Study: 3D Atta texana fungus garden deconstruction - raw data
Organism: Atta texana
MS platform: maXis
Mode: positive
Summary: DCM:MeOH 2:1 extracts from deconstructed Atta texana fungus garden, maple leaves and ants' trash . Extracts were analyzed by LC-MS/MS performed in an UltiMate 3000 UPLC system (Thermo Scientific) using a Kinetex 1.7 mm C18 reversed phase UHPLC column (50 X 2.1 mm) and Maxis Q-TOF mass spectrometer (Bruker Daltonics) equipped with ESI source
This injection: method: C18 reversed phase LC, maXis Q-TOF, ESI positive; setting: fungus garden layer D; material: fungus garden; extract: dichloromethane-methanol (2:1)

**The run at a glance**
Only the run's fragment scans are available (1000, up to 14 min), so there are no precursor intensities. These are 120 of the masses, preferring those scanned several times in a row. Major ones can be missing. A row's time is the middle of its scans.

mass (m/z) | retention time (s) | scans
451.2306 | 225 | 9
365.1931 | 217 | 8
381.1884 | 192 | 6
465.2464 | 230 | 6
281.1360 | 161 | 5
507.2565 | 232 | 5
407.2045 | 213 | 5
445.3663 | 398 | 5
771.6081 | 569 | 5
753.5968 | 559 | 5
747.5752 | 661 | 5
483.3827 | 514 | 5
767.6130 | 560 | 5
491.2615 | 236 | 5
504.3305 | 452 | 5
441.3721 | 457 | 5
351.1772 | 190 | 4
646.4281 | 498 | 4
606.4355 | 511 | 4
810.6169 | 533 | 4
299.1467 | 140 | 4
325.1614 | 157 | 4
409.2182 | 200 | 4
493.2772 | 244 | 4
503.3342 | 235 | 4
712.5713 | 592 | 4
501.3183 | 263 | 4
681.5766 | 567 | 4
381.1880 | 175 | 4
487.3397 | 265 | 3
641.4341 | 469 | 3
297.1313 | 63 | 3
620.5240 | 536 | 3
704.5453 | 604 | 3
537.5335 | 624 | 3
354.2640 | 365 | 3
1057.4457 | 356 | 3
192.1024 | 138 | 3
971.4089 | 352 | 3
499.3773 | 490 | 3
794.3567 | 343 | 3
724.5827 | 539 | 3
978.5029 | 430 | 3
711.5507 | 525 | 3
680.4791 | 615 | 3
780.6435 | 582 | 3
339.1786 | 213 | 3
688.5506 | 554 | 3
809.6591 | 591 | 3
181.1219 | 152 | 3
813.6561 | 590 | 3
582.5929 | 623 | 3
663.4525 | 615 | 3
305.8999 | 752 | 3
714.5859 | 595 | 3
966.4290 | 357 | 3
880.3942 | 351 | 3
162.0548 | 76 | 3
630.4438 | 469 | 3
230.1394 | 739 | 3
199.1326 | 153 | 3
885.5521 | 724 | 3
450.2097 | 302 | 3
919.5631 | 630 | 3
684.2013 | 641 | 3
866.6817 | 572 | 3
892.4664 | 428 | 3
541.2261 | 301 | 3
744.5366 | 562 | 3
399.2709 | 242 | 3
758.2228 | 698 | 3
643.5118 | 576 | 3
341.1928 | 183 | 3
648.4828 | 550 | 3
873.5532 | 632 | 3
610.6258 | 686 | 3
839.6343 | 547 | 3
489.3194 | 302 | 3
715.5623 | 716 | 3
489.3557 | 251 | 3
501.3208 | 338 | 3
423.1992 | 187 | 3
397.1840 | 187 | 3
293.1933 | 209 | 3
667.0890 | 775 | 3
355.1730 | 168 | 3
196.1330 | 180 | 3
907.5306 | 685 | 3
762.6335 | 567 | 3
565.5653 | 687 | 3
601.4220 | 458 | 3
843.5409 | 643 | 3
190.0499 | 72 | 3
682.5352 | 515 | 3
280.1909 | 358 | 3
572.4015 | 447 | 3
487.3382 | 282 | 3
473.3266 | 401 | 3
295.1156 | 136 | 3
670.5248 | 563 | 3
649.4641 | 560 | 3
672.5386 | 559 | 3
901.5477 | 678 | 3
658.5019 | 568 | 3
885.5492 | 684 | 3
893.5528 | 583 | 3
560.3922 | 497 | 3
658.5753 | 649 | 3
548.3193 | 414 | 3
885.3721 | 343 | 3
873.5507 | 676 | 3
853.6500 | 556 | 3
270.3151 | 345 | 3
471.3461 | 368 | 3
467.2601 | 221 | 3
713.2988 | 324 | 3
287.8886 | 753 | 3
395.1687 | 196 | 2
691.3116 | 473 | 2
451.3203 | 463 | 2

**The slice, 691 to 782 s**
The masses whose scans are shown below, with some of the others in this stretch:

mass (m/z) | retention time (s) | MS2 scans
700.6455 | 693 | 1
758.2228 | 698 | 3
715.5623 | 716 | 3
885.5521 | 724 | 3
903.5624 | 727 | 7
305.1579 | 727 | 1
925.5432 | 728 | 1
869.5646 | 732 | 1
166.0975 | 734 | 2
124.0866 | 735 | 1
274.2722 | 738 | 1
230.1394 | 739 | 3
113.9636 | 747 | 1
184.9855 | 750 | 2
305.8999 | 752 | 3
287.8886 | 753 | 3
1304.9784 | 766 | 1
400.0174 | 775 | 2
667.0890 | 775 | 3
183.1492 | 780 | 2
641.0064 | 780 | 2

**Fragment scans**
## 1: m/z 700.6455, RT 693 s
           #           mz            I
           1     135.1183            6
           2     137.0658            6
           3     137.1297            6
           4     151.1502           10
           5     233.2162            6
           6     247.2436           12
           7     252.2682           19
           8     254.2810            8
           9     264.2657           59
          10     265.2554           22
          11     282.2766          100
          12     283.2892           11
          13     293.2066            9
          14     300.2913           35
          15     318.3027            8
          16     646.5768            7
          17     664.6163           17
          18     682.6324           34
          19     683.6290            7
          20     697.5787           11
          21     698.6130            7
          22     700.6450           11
Ion formula C42H86NO6+; adduct and structure open. A better scan would help confirm this.

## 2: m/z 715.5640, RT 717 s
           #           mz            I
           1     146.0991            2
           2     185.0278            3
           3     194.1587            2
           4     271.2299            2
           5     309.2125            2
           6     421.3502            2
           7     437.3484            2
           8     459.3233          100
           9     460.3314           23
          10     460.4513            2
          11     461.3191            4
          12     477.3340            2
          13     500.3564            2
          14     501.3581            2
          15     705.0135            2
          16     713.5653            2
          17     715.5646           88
Tentative composition C46H76NaO4+. This ion alone may not settle the call.
Annotated peaks:
  459.3233 C30H44NaO2+
  460.3314 C30H45NaO2+•
  715.5646 C46H76NaO4+ (precursor)

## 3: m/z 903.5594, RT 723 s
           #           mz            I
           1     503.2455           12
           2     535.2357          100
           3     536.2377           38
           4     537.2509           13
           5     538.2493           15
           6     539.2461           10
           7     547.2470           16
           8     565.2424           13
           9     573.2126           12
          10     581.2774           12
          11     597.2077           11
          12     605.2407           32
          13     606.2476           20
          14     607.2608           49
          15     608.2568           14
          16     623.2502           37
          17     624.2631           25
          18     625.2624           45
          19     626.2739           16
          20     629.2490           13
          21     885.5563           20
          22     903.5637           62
Tentative composition C55H75N4O7+.
Annotated peaks:
  535.2357 C32H31N4O4+
  537.2509 C32H33N4O4+
  538.2493 C38H34O3+•
  547.2470 C36H35O5+
  565.2424 C33H33N4O5+
  573.2126 C36H31NO6+•
  581.2774 C34H37N4O5+
  605.2407 C35H33N4O6+
  606.2476 C37H36NO7+
  623.2502 C35H35N4O7+
  625.2624 C35H37N4O7+
  626.2739 C35H38N4O7+•
  885.5563 C55H73N4O6+ loss of H2O
  903.5637 C55H75N4O7+ (precursor)
Chance of each structure for C55H74N4O7 [M+H]+:
  C=Cc1c(C)c2cc3nc(c4c5nc(cc6[nH]c(cc1[nH]2)c(C)c6CC)C(C)=C5C(=O)OC4(O)C(=O)OC)C(CCC(=O)OCC=C(C)CCCC(C)CCCC(C)CCCC(C)C)C3C, p=0.07
  CCC1=C(C)C2=NC1=CC1=C(C)C3=C(O)C(O)(C(=O)OC)C(=C4NC(=CC5=NC(=C2)C(C(C)=O)=C5C)C(C)C4CCC(=O)OCC=C(C)CCCC(C)CCCC(C)CCCC(C)C)C3=N1, p=0.05
  other, p=0.88

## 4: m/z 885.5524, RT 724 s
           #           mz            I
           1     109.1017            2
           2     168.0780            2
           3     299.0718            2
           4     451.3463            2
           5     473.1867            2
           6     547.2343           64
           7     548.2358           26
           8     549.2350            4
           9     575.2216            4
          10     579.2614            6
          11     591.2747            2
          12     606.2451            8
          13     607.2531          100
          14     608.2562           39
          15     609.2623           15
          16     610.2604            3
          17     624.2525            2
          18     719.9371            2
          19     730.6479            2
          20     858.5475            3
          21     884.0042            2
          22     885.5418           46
C55H73N4O6+; most likely C55H72N4O6 as [M+H]+. No structure assigned. Class: Tetrapyrroles and derivatives.
Annotated peaks:
  547.2343 C33H31N4O4+
  579.2614 C34H35N4O5+
  607.2531 C35H35N4O6+
  885.5418 C55H73N4O6+ (precursor)

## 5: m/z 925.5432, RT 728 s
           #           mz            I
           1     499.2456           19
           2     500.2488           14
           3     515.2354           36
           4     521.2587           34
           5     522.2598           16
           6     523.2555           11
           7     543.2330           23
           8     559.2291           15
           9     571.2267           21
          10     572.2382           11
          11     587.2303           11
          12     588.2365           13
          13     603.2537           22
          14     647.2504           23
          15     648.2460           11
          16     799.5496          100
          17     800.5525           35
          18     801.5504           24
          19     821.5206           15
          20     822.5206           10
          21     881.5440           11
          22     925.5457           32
Tentative composition C55H74N4NaO7+.
Annotated peaks:
  515.2354 C37H32NaO+
  521.2587 C37H33N2O+
  543.2330 C31H36NaO7+
  559.2291 C32H32N4NaO4+
  571.2267 C30H34N3NaO7+•
  587.2303 C35H31N4O5+
  925.5457 C55H74N4NaO7+ (precursor)

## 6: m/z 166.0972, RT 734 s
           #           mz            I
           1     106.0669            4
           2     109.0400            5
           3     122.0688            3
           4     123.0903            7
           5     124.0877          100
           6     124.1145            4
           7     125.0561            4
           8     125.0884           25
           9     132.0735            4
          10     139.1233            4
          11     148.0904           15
C8H12N3O+; most likely C8H11N3O as [M+H]+. No structure assigned. Class: Organonitrogen compounds. A better scan would help confirm this.
Annotated peaks:
  109.0400 C5H5N2O+ loss of C3H7N
  124.0877 C6H10N3+ loss of C2H2O

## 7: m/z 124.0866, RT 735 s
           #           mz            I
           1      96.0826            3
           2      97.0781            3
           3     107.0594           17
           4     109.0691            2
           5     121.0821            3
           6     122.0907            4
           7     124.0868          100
C6H10N3+; most likely C6H9N3 as [M+H]+. No structure assigned.
Annotated peaks:
  107.0594 C6H7N2+ loss of NH3
  124.0868 C6H10N3+ (precursor)
Chance of each structure for C6H9N3 [M+H]+:
  benzene-1,3,5-triamine, Nc1cc(N)cc(N)c1, p=0.31
  benzene-1,2,4-triamine, Nc1ccc(N)c(N)c1, p=0.13
  other, p=0.56

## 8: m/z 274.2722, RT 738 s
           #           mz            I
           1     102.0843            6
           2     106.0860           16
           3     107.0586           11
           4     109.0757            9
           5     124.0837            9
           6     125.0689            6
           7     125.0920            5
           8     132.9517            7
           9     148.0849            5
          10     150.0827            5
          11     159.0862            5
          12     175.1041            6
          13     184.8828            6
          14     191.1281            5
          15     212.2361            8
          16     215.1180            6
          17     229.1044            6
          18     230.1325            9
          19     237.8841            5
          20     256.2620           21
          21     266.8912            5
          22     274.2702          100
Neutral losses: H2O to 256.2620. Fragments with one fitting formula: 106.0860 C4H12NO2+. No confident formula. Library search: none.

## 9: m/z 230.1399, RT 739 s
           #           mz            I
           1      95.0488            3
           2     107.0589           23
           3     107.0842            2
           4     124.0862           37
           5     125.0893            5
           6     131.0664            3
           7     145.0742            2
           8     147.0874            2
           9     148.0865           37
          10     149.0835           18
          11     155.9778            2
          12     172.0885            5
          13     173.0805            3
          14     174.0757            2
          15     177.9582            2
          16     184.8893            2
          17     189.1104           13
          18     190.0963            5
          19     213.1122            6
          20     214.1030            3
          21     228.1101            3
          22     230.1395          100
Ion formula C12H16N5+; adduct and structure open. Class: Diazines. A better scan would help confirm this.
Annotated peaks:
  124.0862 C6H10N3+
  148.0865 C8H10N3+ loss of C4H6N2
  213.1122 C12H13N4+ loss of NH3
  230.1395 C12H16N5+ (precursor)

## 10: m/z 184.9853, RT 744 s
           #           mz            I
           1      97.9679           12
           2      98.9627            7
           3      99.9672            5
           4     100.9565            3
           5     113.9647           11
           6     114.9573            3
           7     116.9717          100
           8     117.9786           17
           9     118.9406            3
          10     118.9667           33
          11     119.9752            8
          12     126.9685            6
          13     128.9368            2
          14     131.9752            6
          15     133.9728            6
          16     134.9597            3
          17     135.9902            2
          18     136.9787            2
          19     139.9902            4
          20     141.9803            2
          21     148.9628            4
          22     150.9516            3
Likely inorganic or metal-containing ion.

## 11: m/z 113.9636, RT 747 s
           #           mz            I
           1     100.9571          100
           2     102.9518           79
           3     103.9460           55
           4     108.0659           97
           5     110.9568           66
Likely inorganic or metal-containing ion.

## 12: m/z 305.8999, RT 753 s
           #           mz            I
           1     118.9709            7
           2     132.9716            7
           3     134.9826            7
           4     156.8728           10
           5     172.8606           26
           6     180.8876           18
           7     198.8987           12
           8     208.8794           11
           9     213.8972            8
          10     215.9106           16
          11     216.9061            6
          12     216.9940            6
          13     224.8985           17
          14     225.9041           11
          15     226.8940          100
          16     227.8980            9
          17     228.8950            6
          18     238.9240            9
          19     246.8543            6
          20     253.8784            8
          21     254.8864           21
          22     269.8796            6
Likely inorganic or metal-containing ion.

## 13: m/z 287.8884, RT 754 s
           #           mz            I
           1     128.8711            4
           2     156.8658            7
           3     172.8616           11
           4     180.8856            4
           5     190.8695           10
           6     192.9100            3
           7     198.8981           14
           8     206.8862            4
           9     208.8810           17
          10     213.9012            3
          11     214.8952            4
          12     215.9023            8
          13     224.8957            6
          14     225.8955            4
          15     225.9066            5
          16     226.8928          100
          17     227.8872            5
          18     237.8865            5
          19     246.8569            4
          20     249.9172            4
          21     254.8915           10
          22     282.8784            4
Likely inorganic or metal-containing ion.

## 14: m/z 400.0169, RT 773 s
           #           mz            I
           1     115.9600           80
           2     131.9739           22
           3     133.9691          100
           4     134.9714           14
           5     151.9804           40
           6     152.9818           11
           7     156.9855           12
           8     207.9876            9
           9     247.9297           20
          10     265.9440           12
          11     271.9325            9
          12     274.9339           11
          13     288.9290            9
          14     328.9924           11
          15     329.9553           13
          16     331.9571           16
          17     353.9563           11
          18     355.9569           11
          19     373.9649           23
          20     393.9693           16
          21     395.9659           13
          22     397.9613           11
Likely inorganic or metal-containing ion.

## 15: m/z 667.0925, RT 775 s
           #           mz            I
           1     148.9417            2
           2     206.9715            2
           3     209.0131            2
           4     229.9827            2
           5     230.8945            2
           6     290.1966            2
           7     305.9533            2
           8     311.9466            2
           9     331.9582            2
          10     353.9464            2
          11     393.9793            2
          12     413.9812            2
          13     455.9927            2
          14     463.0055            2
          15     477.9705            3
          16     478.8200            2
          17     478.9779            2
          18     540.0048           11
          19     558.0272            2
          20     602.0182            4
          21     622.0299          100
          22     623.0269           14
No confident formula. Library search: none.

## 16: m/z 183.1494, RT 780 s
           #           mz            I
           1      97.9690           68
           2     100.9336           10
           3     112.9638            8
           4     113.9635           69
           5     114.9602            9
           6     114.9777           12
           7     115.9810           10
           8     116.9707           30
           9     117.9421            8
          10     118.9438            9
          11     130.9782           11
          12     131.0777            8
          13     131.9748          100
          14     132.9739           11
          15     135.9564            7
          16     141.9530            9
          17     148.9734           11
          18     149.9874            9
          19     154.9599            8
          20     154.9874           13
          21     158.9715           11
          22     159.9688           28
Likely inorganic or metal-containing ion.

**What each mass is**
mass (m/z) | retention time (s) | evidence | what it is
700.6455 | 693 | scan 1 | probably C42H86NO6+
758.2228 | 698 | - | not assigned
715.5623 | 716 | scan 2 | tentatively C46H76NaO4+
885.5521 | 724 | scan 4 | probably C55H72N4O6 [M+H]+
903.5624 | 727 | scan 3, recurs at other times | tentatively C55H75N4O7+ (perhaps background, or a peak's tail)
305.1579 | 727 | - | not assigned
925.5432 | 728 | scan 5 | tentatively C55H74N4NaO7+
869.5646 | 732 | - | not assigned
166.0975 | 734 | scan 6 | probably C8H11N3O [M+H]+
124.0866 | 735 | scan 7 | probably C6H9N3 [M+H]+
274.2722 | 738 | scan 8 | not assigned
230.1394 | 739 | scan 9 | probably C12H16N5+
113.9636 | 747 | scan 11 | probably an inorganic or metal-containing ion
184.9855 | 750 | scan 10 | probably an inorganic or metal-containing ion
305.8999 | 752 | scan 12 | probably an inorganic or metal-containing ion
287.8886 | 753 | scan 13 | probably an inorganic or metal-containing ion
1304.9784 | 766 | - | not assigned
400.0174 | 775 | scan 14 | probably an inorganic or metal-containing ion
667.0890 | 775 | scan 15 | not assigned
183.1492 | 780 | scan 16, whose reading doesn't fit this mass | not assigned
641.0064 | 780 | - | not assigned